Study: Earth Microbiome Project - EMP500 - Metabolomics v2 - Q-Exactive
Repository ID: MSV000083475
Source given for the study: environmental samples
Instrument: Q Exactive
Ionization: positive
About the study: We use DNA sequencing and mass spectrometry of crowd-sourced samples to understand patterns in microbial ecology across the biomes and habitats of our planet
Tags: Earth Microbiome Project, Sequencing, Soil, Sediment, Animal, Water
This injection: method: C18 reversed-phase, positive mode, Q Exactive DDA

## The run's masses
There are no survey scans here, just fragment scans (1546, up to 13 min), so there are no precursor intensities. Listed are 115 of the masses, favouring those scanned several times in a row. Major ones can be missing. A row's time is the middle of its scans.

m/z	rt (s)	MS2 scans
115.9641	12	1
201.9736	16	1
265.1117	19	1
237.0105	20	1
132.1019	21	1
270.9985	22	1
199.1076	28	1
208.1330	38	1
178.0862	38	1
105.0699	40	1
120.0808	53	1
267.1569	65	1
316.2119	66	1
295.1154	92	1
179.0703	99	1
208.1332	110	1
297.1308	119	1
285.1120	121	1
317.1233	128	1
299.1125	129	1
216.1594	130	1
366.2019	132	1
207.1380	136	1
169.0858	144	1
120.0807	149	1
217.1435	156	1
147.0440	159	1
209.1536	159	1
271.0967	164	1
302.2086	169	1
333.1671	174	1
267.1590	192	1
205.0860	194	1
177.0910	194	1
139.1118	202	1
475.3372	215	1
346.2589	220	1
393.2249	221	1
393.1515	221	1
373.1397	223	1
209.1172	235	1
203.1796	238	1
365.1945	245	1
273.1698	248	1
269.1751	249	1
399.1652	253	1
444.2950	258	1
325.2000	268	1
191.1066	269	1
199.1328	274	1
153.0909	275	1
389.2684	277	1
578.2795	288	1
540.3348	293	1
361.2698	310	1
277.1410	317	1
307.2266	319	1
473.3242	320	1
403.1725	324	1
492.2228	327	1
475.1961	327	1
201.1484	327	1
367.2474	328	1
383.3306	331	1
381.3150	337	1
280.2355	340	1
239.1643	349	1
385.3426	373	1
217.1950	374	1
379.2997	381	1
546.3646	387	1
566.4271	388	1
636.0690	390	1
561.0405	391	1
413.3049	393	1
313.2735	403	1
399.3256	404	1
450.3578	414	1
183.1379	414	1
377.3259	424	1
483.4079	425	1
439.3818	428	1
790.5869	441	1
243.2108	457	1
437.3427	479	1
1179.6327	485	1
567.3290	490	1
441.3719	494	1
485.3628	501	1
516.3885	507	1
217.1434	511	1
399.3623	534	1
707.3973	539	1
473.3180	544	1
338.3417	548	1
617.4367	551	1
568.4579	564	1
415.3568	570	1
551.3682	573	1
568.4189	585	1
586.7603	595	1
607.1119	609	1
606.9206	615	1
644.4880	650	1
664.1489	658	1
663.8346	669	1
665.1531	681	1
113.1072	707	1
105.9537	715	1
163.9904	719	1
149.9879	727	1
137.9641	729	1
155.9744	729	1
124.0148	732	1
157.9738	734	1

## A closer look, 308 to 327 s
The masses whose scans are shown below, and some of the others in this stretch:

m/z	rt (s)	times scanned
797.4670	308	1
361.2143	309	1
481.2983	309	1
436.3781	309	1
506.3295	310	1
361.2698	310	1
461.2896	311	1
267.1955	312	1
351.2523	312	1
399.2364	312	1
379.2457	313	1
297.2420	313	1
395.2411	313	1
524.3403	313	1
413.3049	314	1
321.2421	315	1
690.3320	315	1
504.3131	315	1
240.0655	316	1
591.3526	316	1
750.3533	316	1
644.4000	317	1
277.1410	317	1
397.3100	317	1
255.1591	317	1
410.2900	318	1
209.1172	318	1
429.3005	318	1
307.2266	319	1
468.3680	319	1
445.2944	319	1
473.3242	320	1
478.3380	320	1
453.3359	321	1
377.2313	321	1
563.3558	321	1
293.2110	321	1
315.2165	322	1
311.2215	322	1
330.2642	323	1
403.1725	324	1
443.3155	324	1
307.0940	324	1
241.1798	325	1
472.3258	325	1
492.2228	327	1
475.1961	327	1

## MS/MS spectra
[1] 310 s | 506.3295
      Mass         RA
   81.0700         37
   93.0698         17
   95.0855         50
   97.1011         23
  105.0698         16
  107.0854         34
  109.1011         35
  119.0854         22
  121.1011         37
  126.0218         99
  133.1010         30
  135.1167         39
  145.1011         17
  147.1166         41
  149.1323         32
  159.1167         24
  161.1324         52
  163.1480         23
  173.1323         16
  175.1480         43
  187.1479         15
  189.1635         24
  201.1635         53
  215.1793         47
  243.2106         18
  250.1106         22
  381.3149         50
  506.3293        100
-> The ion is C29H48NO4S+. Class: Steroids and steroid derivatives.
Annotated peaks: m/z 506.3293 C29H48NO4S+ (precursor) | m/z 381.3149 C27H41O+ | m/z 250.1106 C10H20NO4S+ | m/z 243.2106 C18H27+ | m/z 215.1793 C16H23+ | m/z 201.1635 C15H21+ | m/z 189.1635 C14H21+ | m/z 187.1479 C14H19+ | m/z 175.1480 C13H19+ | m/z 173.1323 C13H17+ | m/z 163.1480 C12H19+ | m/z 161.1324 C12H17+ | m/z 159.1167 C12H15+ | m/z 149.1323 C11H17+ | m/z 147.1166 C11H15+ | m/z 145.1011 C11H13+ | m/z 135.1167 C10H15+ | m/z 133.1010 C10H13+ | m/z 126.0218 C2H8NO3S+ | m/z 119.0854 C9H11+ | m/z 109.1011 C8H13+ | m/z 107.0854 C8H11+ | m/z 105.0698 C8H9+ | m/z 97.1011 C7H13+ | m/z 95.0855 C7H11+ | m/z 93.0698 C7H9+ | m/z 81.0700 C6H9+

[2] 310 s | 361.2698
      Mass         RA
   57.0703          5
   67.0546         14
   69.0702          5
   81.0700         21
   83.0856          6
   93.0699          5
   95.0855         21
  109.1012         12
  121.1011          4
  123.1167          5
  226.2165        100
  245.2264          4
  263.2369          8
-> Candidate ion formulas, none certain: C18H37N2O5+ 0.57. Top candidate: [M+H]+ of C18H36N2O5. If C18H37N2O5+: peaks explained: 226.2165 C14H28NO+, 123.1167 C9H15+, 109.1012 C8H13+, 95.0855 C7H11+, 93.0699 C7H9+, 83.0856 C6H11+, 81.0700 C6H9+, 69.0702 C5H9+, 67.0546 C5H7+, 57.0703 C4H9+.

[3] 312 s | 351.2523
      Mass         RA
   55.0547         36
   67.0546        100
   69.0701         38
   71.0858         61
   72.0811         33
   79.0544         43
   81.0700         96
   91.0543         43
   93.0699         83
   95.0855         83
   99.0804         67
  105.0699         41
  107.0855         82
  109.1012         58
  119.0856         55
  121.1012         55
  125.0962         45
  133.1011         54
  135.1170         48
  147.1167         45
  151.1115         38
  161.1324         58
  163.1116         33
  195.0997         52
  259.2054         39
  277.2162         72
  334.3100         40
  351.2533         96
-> Tentatively the lipid MG 18:3;O (C21H36O5, [M+H-H2O]+).
Annotated peaks: m/z 351.2533 C21H35O4+ (precursor) | m/z 277.2162 C18H29O2+ | m/z 259.2054 C18H27O+ | m/z 163.1116 C11H15O+ | m/z 161.1324 C12H17+ | m/z 151.1115 C10H15O+ | m/z 147.1167 C11H15+ | m/z 135.1170 C10H15+ | m/z 133.1011 C10H13+ | m/z 125.0962 C8H13O+ | m/z 119.0856 C9H11+ | m/z 109.1012 C8H13+ | m/z 107.0855 C8H11+ | m/z 105.0699 C8H9+ | m/z 99.0804 C6H11O+ | m/z 95.0855 C7H11+ | m/z 93.0699 C7H9+ | m/z 91.0543 C7H7+ | m/z 81.0700 C6H9+ | m/z 79.0544 C6H7+ | m/z 71.0858 C5H11+ | m/z 69.0701 C5H9+ | m/z 67.0546 C5H7+ | m/z 55.0547 C4H7+

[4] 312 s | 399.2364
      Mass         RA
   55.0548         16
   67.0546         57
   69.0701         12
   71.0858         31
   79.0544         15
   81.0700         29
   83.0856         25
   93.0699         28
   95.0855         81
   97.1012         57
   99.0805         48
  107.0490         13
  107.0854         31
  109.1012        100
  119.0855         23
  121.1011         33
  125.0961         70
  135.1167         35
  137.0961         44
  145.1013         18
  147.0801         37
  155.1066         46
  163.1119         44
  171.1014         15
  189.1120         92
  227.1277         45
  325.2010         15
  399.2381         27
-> C21H35O7+; most likely C21H34O7 as [M+H]+. No structure assigned. This scan alone may not settle the call.
Annotated peaks: m/z 399.2381 C21H35O7+ (precursor) | m/z 325.2010 C18H29O5+ | m/z 227.1277 C12H19O4+ | m/z 189.1120 C9H17O4+ | m/z 171.1014 C9H15O3+ | m/z 163.1119 C11H15O+ | m/z 155.1066 C9H15O2+ | m/z 147.0801 C10H11O+ | m/z 145.1013 C11H13+ | m/z 137.0961 C9H13O+ | m/z 135.1167 C10H15+ | m/z 125.0961 C8H13O+ | m/z 119.0855 C9H11+ | m/z 109.1012 C8H13+ | m/z 107.0854 C8H11+ | m/z 107.0490 C7H7O+ | m/z 99.0805 C6H11O+ | m/z 97.1012 C7H13+ | m/z 95.0855 C7H11+ | m/z 93.0699 C7H9+ | m/z 83.0856 C6H11+ | m/z 81.0700 C6H9+ | m/z 79.0544 C6H7+ | m/z 71.0858 C5H11+ | m/z 69.0701 C5H9+ | m/z 67.0546 C5H7+ | m/z 55.0548 C4H7+

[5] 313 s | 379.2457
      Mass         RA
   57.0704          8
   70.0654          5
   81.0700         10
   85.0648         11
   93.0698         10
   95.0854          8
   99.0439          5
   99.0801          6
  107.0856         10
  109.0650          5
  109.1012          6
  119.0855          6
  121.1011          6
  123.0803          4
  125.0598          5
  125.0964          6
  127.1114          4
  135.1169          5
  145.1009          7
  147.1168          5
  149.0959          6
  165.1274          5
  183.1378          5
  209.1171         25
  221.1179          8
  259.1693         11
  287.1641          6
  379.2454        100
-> Low-mass fragments fit 165.1274 C11H17O+, 149.0959 C10H13O+, 147.1168 C11H15+, 145.1009 C11H13+, 135.1169 C10H15+, 127.1114 C8H15O+, 125.0964 C8H13O+, 125.0598 C7H9O2+, 123.0803 C8H11O+, 119.0855 C9H11+, 109.1012 C8H13+, 109.0650 C7H9O+, 107.0856 C8H11+, 99.0801 C6H11O+, 99.0439 C5H7O2+, 95.0854 C7H11+, 93.0698 C7H9+, 85.0648 C5H9O+, 81.0700 C6H9+, 70.0654 C4H8N+. Often a marker: 70.0654 (proline immonium); isomers are possible.

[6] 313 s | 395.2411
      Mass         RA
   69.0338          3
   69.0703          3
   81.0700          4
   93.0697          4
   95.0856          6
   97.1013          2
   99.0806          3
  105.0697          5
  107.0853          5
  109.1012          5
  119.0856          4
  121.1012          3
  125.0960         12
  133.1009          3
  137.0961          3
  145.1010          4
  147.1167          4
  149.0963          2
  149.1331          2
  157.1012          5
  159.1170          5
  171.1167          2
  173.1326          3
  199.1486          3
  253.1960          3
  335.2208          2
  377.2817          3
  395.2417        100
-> Tentative composition C25H32NO3+. What was isolated is the M+1 isotope of that ion.

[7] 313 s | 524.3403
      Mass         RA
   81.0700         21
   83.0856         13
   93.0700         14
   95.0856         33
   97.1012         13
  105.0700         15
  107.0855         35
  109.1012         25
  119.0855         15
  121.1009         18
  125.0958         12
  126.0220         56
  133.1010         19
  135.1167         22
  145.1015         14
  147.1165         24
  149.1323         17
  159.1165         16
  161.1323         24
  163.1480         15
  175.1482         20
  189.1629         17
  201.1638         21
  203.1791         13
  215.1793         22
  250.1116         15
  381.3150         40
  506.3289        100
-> Level 3: related to the [M+H-H2O]+ ion of (((7a,12b)-7,12-dihydroxy-24-oxocholan-24-yl)amino)ethanesulfonic acid, CC(CCC(=O)NCCS(=O)(=O)O)C1CCC2C3C(O)CC4CCCCC4(C)C3CC(O)C12C, with +C3H6 (+42.0470 Da). (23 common, 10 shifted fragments) Ion formula C29H50NO5S+. Treat the relationship as a lead only.
Annotated peaks: m/z 381.3150 C27H41O+ | m/z 250.1116 C10H20NO4S+ | m/z 215.1793 C16H23+ | m/z 203.1791 C15H23+ | m/z 201.1638 C15H21+ | m/z 189.1629 C14H21+ | m/z 175.1482 C13H19+ | m/z 163.1480 C12H19+ | m/z 161.1323 C12H17+ | m/z 159.1165 C12H15+ | m/z 149.1323 C11H17+ | m/z 147.1165 C11H15+ | m/z 145.1015 C11H13+ | m/z 135.1167 C10H15+ | m/z 133.1010 C10H13+ | m/z 126.0220 C2H8NO3S+ | m/z 119.0855 C9H11+ | m/z 109.1012 C8H13+ | m/z 107.0855 C8H11+ | m/z 105.0700 C8H9+ | m/z 97.1012 C7H13+ | m/z 95.0856 C7H11+ | m/z 93.0700 C7H9+ | m/z 83.0856 C6H11+ | m/z 81.0700 C6H9+

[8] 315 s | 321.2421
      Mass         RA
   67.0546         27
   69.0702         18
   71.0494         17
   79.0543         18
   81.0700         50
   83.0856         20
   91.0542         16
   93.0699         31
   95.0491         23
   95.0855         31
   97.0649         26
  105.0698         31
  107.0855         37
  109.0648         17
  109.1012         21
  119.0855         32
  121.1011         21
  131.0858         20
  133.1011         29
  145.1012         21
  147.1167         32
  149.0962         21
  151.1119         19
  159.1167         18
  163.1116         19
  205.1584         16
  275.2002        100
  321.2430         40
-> Tentatively the lipid FA 18:4;O ethyl ester (C20H32O3, [M+H]+).
Annotated peaks: m/z 321.2430 C20H33O3+ (precursor) | m/z 275.2002 C18H27O2+ | m/z 205.1584 C14H21O+ | m/z 163.1116 C11H15O+ | m/z 159.1167 C12H15+ | m/z 151.1119 C10H15O+ | m/z 149.0962 C10H13O+ | m/z 147.1167 C11H15+ | m/z 145.1012 C11H13+ | m/z 133.1011 C10H13+ | m/z 131.0858 C10H11+ | m/z 119.0855 C9H11+ | m/z 109.1012 C8H13+ | m/z 109.0648 C7H9O+ | m/z 107.0855 C8H11+ | m/z 105.0698 C8H9+ | m/z 97.0649 C6H9O+ | m/z 95.0855 C7H11+ | m/z 95.0491 C6H7O+ | m/z 93.0699 C7H9+ | m/z 91.0542 C7H7+ | m/z 83.0856 C6H11+ | m/z 81.0700 C6H9+ | m/z 79.0543 C6H7+ | m/z 71.0494 C4H7O+ | m/z 69.0702 C5H9+ | m/z 67.0546 C5H7+

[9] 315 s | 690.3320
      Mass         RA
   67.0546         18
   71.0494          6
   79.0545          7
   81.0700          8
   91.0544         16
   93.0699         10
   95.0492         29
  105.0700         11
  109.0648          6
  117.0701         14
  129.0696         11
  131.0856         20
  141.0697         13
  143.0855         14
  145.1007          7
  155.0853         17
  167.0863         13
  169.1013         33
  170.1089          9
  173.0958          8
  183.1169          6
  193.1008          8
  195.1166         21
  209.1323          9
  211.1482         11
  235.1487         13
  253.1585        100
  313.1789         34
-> C32H52NO15+; most likely C32H48O15 as [M+NH4]+. No structure assigned.
Annotated peaks: m/z 313.1789 C20H25O3+ | m/z 253.1585 C18H21O+ | m/z 235.1487 C18H19+ | m/z 211.1482 C16H19+ | m/z 209.1323 C16H17+ | m/z 195.1166 C15H15+ | m/z 193.1008 C15H13+ | m/z 183.1169 C14H15+ | m/z 173.0958 C12H13O+ | m/z 169.1013 C13H13+ | m/z 167.0863 C13H11+ | m/z 155.0853 C12H11+ | m/z 145.1007 C11H13+ | m/z 143.0855 C11H11+ | m/z 141.0697 C11H9+ | m/z 131.0856 C10H11+ | m/z 129.0696 C10H9+ | m/z 117.0701 C9H9+ | m/z 109.0648 C7H9O+ | m/z 105.0700 C8H9+ | m/z 95.0492 C6H7O+ | m/z 93.0699 C7H9+ | m/z 91.0544 C7H7+ | m/z 81.0700 C6H9+ | m/z 79.0545 C6H7+ | m/z 71.0494 C4H7O+ | m/z 67.0546 C5H7+

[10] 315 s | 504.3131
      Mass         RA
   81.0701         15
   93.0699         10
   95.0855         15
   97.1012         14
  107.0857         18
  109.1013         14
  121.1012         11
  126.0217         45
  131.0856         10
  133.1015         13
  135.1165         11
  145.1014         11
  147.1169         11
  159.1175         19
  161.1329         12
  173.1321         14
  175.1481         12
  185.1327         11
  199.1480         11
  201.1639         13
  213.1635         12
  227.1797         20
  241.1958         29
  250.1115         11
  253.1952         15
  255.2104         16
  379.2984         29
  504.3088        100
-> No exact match. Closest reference: Tauro-Obeticholic acid, CCC1C(O)C2C3CCC(C(C)CCC(=O)NCCS(=O)(=O)O)C3(C)CCC2C2(C)CCC(O)CC12 ([M+H-2H2O]+ 492.3142), shifted by +12.0000 (+C). (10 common, 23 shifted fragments) That gives C29H46NO4S+. The link is tentative.
Annotated peaks: m/z 504.3088 C29H46NO4S+ (precursor) | m/z 379.2984 C27H39O+ | m/z 255.2104 C19H27+ | m/z 241.1958 C18H25+ | m/z 201.1639 C15H21+ | m/z 199.1480 C15H19+ | m/z 185.1327 C14H17+ | m/z 175.1481 C13H19+ | m/z 173.1321 C13H17+ | m/z 161.1329 C12H17+ | m/z 159.1175 C12H15+ | m/z 147.1169 C11H15+ | m/z 145.1014 C11H13+ | m/z 135.1165 C10H15+ | m/z 133.1015 C10H13+ | m/z 131.0856 C10H11+ | m/z 126.0217 C2H8NO3S+ | m/z 109.1013 C8H13+ | m/z 107.0857 C8H11+ | m/z 95.0855 C7H11+ | m/z 93.0699 C7H9+ | m/z 81.0701 C6H9+

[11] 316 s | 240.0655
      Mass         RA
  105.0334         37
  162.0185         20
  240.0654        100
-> The ion is C14H10NO3+.
Annotated peaks: m/z 240.0654 C14H10NO3+ (precursor) | m/z 105.0334 C7H5O+

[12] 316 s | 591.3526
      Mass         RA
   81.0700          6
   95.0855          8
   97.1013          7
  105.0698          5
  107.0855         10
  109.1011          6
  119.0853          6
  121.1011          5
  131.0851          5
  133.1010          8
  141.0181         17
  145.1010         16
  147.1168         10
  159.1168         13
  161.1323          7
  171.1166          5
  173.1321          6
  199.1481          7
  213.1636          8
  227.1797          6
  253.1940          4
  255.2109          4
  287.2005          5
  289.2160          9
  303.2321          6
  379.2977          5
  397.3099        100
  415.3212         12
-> C33H51O9+; most likely C33H54O11 as [M+H-2H2O]+. No structure assigned. Class: Steroids and steroid derivatives.
Annotated peaks: m/z 415.3212 C27H43O3+ | m/z 397.3099 C27H41O2+ | m/z 303.2321 C20H31O2+ | m/z 289.2160 C19H29O2+ | m/z 287.2005 C19H27O2+ | m/z 255.2109 C19H27+ | m/z 227.1797 C17H23+ | m/z 213.1636 C16H21+ | m/z 199.1481 C15H19+ | m/z 173.1321 C13H17+ | m/z 171.1166 C13H15+ | m/z 161.1323 C12H17+ | m/z 159.1168 C12H15+ | m/z 147.1168 C11H15+ | m/z 145.1010 C11H13+ | m/z 141.0181 C6H5O4+ | m/z 133.1010 C10H13+ | m/z 131.0851 C10H11+ | m/z 119.0853 C9H11+ | m/z 109.1011 C8H13+ | m/z 107.0855 C8H11+ | m/z 105.0698 C8H9+ | m/z 97.1013 C7H13+ | m/z 95.0855 C7H11+ | m/z 81.0700 C6H9+
Ranked candidates for C33H54O11 [M+H-2H2O]+: 0.10 CC(CCCC(C)C1CCC2C3C(O)CC4CC(OC5OC(C(=O)O)C(O)C(O)C5O)CCC4(C)C3CC(O)C12C)C(=O)O (in silico) | 0.90 other

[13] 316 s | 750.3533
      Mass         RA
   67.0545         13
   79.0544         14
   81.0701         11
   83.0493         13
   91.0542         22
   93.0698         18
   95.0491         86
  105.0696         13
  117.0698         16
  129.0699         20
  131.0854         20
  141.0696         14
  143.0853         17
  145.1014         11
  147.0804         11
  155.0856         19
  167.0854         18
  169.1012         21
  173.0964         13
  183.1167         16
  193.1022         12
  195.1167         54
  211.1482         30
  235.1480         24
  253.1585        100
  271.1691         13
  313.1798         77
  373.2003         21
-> C34H56NO17+; most likely C34H52O17 as [M+NH4]+. No structure assigned.
Annotated peaks: m/z 373.2003 C22H29O5+ | m/z 313.1798 C20H25O3+ | m/z 271.1691 C18H23O2+ | m/z 253.1585 C18H21O+ | m/z 235.1480 C18H19+ | m/z 211.1482 C16H19+ | m/z 195.1167 C15H15+ | m/z 183.1167 C14H15+ | m/z 173.0964 C12H13O+ | m/z 169.1012 C13H13+ | m/z 167.0854 C13H11+ | m/z 155.0856 C12H11+ | m/z 147.0804 C10H11O+ | m/z 145.1014 C11H13+ | m/z 143.0853 C11H11+ | m/z 141.0696 C11H9+ | m/z 131.0854 C10H11+ | m/z 129.0699 C10H9+ | m/z 117.0698 C9H9+ | m/z 105.0696 C8H9+ | m/z 95.0491 C6H7O+ | m/z 93.0698 C7H9+ | m/z 91.0542 C7H7+ | m/z 83.0493 C5H7O+ | m/z 81.0701 C6H9+ | m/z 79.0544 C6H7+ | m/z 67.0545 C5H7+

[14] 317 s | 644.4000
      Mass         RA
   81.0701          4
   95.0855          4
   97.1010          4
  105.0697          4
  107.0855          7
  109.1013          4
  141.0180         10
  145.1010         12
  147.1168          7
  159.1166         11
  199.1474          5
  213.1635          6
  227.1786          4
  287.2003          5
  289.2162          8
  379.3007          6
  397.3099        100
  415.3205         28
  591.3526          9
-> Comes out with scan 12, and together they fit one molecule, C33H54O11, as [M+H-2H2O]+ there and [M+NH4]+ here. The ion is then C33H58NO11+.

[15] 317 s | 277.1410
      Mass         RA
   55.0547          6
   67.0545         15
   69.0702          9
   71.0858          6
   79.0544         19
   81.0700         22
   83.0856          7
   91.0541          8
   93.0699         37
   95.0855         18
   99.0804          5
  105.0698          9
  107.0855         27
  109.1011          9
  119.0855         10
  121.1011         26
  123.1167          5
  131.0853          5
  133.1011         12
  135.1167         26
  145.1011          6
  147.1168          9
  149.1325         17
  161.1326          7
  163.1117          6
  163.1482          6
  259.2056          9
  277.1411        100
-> C14H22NaO4+; most likely C14H22O4 as [M+Na]+. No structure assigned.
Annotated peaks: m/z 277.1411 C14H22NaO4+ (precursor) | m/z 163.1482 C12H19+ | m/z 163.1117 C11H15O+ | m/z 161.1326 C12H17+ | m/z 149.1325 C11H17+ | m/z 147.1168 C11H15+ | m/z 145.1011 C11H13+ | m/z 135.1167 C10H15+ | m/z 133.1011 C10H13+ | m/z 131.0853 C10H11+ | m/z 123.1167 C9H15+ | m/z 119.0855 C9H11+ | m/z 109.1011 C8H13+ | m/z 107.0855 C8H11+ | m/z 105.0698 C8H9+ | m/z 99.0804 C6H11O+ | m/z 95.0855 C7H11+ | m/z 93.0699 C7H9+ | m/z 91.0541 C7H7+ | m/z 83.0856 C6H11+ | m/z 81.0700 C6H9+ | m/z 79.0544 C6H7+ | m/z 71.0858 C5H11+ | m/z 69.0702 C5H9+ | m/z 67.0545 C5H7+ | m/z 55.0547 C4H7+

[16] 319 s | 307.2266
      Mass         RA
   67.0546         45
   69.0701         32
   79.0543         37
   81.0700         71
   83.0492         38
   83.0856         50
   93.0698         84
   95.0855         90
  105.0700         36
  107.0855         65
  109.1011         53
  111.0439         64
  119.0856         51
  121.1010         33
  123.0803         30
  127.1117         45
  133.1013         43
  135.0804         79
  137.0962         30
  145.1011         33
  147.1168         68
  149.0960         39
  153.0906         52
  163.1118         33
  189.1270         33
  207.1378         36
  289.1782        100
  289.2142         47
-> The ion is C19H31O3+.
Annotated peaks: m/z 207.1378 C13H19O2+ | m/z 189.1270 C13H17O+ | m/z 163.1118 C11H15O+ | m/z 153.0906 C9H13O2+ | m/z 149.0960 C10H13O+ | m/z 147.1168 C11H15+ | m/z 145.1011 C11H13+ | m/z 137.0962 C9H13O+ | m/z 135.0804 C9H11O+ | m/z 133.1013 C10H13+ | m/z 127.1117 C8H15O+ | m/z 123.0803 C8H11O+ | m/z 119.0856 C9H11+ | m/z 111.0439 C6H7O2+ | m/z 109.1011 C8H13+ | m/z 107.0855 C8H11+ | m/z 105.0700 C8H9+ | m/z 95.0855 C7H11+ | m/z 93.0698 C7H9+ | m/z 83.0856 C6H11+ | m/z 83.0492 C5H7O+ | m/z 81.0700 C6H9+ | m/z 79.0543 C6H7+ | m/z 69.0701 C5H9+ | m/z 67.0546 C5H7+

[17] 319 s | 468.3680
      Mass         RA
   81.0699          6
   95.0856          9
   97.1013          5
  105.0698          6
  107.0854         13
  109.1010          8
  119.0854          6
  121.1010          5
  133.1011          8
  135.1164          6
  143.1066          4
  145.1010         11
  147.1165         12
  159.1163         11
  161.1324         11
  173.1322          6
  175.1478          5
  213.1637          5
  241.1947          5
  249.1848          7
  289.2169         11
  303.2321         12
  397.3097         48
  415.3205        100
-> Tentative composition C27H50NO5+. This scan alone may not settle the call.
Annotated peaks: m/z 415.3205 C27H43O3+ | m/z 397.3097 C27H41O2+ | m/z 249.1848 C16H25O2+ | m/z 241.1947 C18H25+ | m/z 213.1637 C16H21+ | m/z 175.1478 C13H19+ | m/z 173.1322 C13H17+ | m/z 161.1324 C12H17+ | m/z 159.1163 C12H15+ | m/z 147.1165 C11H15+ | m/z 145.1010 C11H13+ | m/z 143.1066 C8H15O2+ | m/z 135.1164 C10H15+ | m/z 133.1011 C10H13+ | m/z 119.0854 C9H11+ | m/z 109.1010 C8H13+ | m/z 107.0854 C8H11+ | m/z 105.0698 C8H9+ | m/z 97.1013 C7H13+ | m/z 95.0856 C7H11+ | m/z 81.0699 C6H9+
Ranked candidates for C27H46O5 [M+NH4]+: 0.28 trihydroxycholestanoic acid, CC(CCCC(C)C1CCC2C3C(O)CC4CC(O)CCC4(C)C3CC(O)C12C)C(=O)O | 0.04 CC(CCCC(C)C1CC(O)C2C3C(O)CC4CC(O)CCC4(C)C3CCC12C)C(=O)O | 0.04 CC(CCCC(C)C1C(O)CC2C3C(O)CC4CC(O)CCC4(C)C3CCC21C)C(=O)O | 0.03 CCCC1C(O)C2C(CC(O)C3(C)C(C(C)CCC(=O)O)CCC23)C2(C)CCC(O)CC12 | 0.61 other

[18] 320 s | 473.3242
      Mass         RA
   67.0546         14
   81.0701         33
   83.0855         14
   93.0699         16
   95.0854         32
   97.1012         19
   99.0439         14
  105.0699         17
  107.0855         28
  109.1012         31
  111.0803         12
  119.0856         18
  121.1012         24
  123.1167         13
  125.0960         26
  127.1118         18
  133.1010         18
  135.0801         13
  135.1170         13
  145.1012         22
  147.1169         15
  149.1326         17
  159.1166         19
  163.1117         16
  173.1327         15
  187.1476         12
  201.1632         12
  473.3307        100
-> Low-mass fragments fit 173.1327 C13H17+, 163.1117 C11H15O+, 159.1166 C12H15+, 149.1326 C11H17+, 147.1169 C11H15+, 145.1012 C11H13+, 135.1170 C10H15+, 135.0801 C9H11O+, 133.1010 C10H13+, 127.1118 C8H15O+, 125.0960 C8H13O+, 123.1167 C9H15+, 119.0856 C9H11+, 111.0803 C7H11O+, 109.1012 C8H13+, 107.0855 C8H11+, 105.0699 C8H9+, 99.0439 C5H7O2+, 97.1012 C7H13+, 95.0854 C7H11+, 93.0699 C7H9+, 83.0855 C6H11+, 81.0701 C6H9+, 67.0546 C5H7+.

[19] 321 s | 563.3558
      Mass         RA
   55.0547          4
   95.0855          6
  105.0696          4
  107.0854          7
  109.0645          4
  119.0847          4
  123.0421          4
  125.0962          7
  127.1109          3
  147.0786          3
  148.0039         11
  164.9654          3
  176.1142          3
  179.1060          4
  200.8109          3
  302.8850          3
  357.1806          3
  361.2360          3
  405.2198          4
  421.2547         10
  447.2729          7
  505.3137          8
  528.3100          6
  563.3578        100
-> Tentative composition C30H52NaO8+. This scan alone may not settle the call.
Annotated peaks: m/z 563.3578 C30H52NaO8+ (precursor) | m/z 505.3137 C27H46NaO7+ | m/z 447.2729 C24H40NaO6+ | m/z 421.2547 C22H38NaO6+ | m/z 361.2360 C20H34NaO4+ | m/z 179.1060 C11H15O2+ | m/z 147.0786 C8H12NaO+ | m/z 127.1109 C8H15O+ | m/z 125.0962 C8H13O+ | m/z 123.0421 C5H8NaO2+ | m/z 119.0847 C9H11+ | m/z 109.0645 C7H9O+ | m/z 107.0854 C8H11+ | m/z 105.0696 C8H9+ | m/z 95.0855 C7H11+ | m/z 55.0547 C4H7+

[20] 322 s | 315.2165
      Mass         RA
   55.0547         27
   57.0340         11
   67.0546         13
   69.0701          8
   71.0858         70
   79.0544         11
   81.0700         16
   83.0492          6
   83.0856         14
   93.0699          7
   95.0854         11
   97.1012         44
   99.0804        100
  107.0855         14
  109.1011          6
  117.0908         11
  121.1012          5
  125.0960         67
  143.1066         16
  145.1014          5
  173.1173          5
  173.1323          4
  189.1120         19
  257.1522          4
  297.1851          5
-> Tentative composition C17H31O5+.
Annotated peaks: m/z 189.1120 C9H17O4+ | m/z 173.1323 C13H17+ | m/z 173.1173 C9H17O3+ | m/z 145.1014 C11H13+ | m/z 143.1066 C8H15O2+ | m/z 125.0960 C8H13O+ | m/z 117.0908 C6H13O2+ | m/z 109.1011 C8H13+ | m/z 107.0855 C8H11+ | m/z 99.0804 C6H11O+ | m/z 97.1012 C7H13+ | m/z 95.0854 C7H11+ | m/z 93.0699 C7H9+ | m/z 83.0856 C6H11+ | m/z 83.0492 C5H7O+ | m/z 81.0700 C6H9+ | m/z 79.0544 C6H7+ | m/z 71.0858 C5H11+ | m/z 69.0701 C5H9+ | m/z 67.0546 C5H7+ | m/z 57.0340 C3H5O+ | m/z 55.0547 C4H7+

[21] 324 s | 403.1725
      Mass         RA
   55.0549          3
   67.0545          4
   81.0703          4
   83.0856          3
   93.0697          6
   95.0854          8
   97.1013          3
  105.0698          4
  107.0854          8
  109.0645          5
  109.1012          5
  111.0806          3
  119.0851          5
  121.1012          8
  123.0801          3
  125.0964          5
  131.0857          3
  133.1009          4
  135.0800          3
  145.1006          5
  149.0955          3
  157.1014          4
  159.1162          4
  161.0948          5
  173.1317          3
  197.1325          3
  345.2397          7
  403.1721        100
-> Low-mass fragments fit 157.1014 C12H13+, 145.1006 C11H13+, 135.0800 C9H11O+, 133.1009 C10H13+, 131.0857 C10H11+, 125.0964 C8H13O+, 123.0801 C8H11O+, 119.0851 C9H11+, 111.0806 C7H11O+, 109.1012 C8H13+, 109.0645 C7H9O+, 107.0854 C8H11+, 105.0698 C8H9+, 97.1013 C7H13+, 95.0854 C7H11+, 93.0697 C7H9+, 83.0856 C6H11+, 81.0703 C6H9+, 67.0545 C5H7+.

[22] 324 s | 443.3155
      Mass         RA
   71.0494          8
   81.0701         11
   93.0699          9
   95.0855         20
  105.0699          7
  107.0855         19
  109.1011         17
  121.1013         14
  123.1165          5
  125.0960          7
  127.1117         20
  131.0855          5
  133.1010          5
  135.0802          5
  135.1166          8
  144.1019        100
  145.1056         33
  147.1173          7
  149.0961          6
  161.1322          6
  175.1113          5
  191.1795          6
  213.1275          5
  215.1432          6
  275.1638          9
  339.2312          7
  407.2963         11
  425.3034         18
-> The ion is C28H43O4+.

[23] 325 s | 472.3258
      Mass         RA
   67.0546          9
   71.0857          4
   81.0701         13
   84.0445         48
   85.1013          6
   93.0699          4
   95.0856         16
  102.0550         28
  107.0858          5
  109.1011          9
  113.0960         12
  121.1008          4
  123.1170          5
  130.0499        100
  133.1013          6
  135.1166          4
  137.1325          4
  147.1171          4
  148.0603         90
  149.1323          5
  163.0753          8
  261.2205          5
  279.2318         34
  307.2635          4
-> [M+H]+ of C25H45NO7; a weak lead is 2-(19-carboxynonadecanoylamino)pentanedioic acid, O=C(O)CCCCCCCCCCCCCCCCCCC(=O)NC(CCC(=O)O)C(=O)O or something close to it. Class: Carboxylic acids and derivatives.
Annotated peaks: m/z 307.2635 C20H35O2+ | m/z 279.2318 C18H31O2+ | m/z 261.2205 C18H29O+ | m/z 163.0753 C10H11O2+ | m/z 149.1323 C11H17+ | m/z 148.0603 C5H10NO4+ | m/z 147.1171 C11H15+ | m/z 137.1325 C10H17+ | m/z 135.1166 C10H15+ | m/z 133.1013 C10H13+ | m/z 130.0499 C5H8NO3+ | m/z 123.1170 C9H15+ | m/z 113.0960 C7H13O+ | m/z 109.1011 C8H13+ | m/z 107.0858 C8H11+ | m/z 102.0550 C4H8NO2+ | m/z 95.0856 C7H11+ | m/z 93.0699 C7H9+ | m/z 85.1013 C6H13+ | m/z 84.0445 C4H6NO+ | m/z 81.0701 C6H9+ | m/z 71.0857 C5H11+ | m/z 67.0546 C5H7+
Ranked candidates for C25H45NO7 [M+H]+: 0.40 2-(19-carboxynonadecanoylamino)pentanedioic acid, O=C(O)CCCCCCCCCCCCCCCCCCC(=O)NC(CCC(=O)O)C(=O)O | 0.04 CCOC(=O)CCCCCCCCCCCCCCCCC(=O)NC(CCC(=O)O)C(=O)O (in silico) | 0.03 CC(C)(C)OC(=O)CCCCCCCCCCCCCCC(=O)NC(CCC(=O)O)C(=O)O | 0.53 other

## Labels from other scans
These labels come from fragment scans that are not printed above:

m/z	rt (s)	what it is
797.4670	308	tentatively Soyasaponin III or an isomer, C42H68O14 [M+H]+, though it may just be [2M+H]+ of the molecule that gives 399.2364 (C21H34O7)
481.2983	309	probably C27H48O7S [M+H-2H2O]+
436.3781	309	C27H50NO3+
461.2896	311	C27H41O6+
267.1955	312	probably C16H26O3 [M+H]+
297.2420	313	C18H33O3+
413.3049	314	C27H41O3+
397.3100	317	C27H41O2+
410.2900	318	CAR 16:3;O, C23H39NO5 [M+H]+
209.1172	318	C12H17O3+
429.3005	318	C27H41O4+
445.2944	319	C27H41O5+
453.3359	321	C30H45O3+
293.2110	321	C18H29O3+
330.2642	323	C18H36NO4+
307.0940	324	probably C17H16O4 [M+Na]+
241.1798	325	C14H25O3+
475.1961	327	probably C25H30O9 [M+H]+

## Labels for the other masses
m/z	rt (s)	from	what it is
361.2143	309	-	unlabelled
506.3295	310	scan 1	C29H48NO4S+
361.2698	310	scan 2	unlabelled
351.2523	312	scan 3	tentatively MG 18:3;O, C21H36O5 [M+H-H2O]+
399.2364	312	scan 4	probably C21H34O7 [M+H]+
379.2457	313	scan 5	unlabelled
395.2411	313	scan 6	perhaps an isotope peak of C25H32NO3+
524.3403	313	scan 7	C29H50NO5S+
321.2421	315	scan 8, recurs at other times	tentatively FA 18:4;O ethyl ester, C20H32O3 [M+H]+ (perhaps background, or a peak's tail)
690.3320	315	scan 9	probably C32H48O15 [M+NH4]+
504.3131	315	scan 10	C29H46NO4S+
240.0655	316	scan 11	C14H10NO3+
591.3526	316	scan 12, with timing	probably [M+H-2H2O]+ of the molecule that gives 644.4000 (C33H54O11)
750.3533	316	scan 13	probably C34H52O17 [M+NH4]+
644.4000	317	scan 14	probably C33H54O11 [M+NH4]+ (the spectrum may be mixed)
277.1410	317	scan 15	probably C14H22O4 [M+Na]+
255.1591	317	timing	probably [M+H]+ of the molecule that gives 277.1410 (C14H22O4)
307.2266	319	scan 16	C19H31O3+
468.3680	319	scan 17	tentatively C27H50NO5+
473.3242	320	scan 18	unlabelled
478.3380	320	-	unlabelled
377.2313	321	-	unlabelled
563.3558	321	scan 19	tentatively C30H52NaO8+
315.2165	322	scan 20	tentatively C17H31O5+
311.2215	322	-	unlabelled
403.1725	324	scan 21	unlabelled
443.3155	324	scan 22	probably C28H43O4+
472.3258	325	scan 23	tentatively 2-(19-carboxynonadecanoylamino)pentanedioic acid or an isomer, C25H45NO7 [M+H]+
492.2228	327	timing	probably [M+NH4]+ of the molecule that gives 475.1961 (C25H30O9)

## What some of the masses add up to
- At 317 s, 2 masses probably come from one molecule, C33H54O11: 644.4000 [M+NH4]+ and 591.3526 [M+H-2H2O]+.
- At 317 s, 2 masses probably come from one molecule, C14H22O4: 277.1410 [M+Na]+ and 255.1591 [M+H]+.
- At 327 s, 2 masses probably come from one molecule, C25H30O9: 475.1961 [M+H]+ and 492.2228 [M+NH4]+.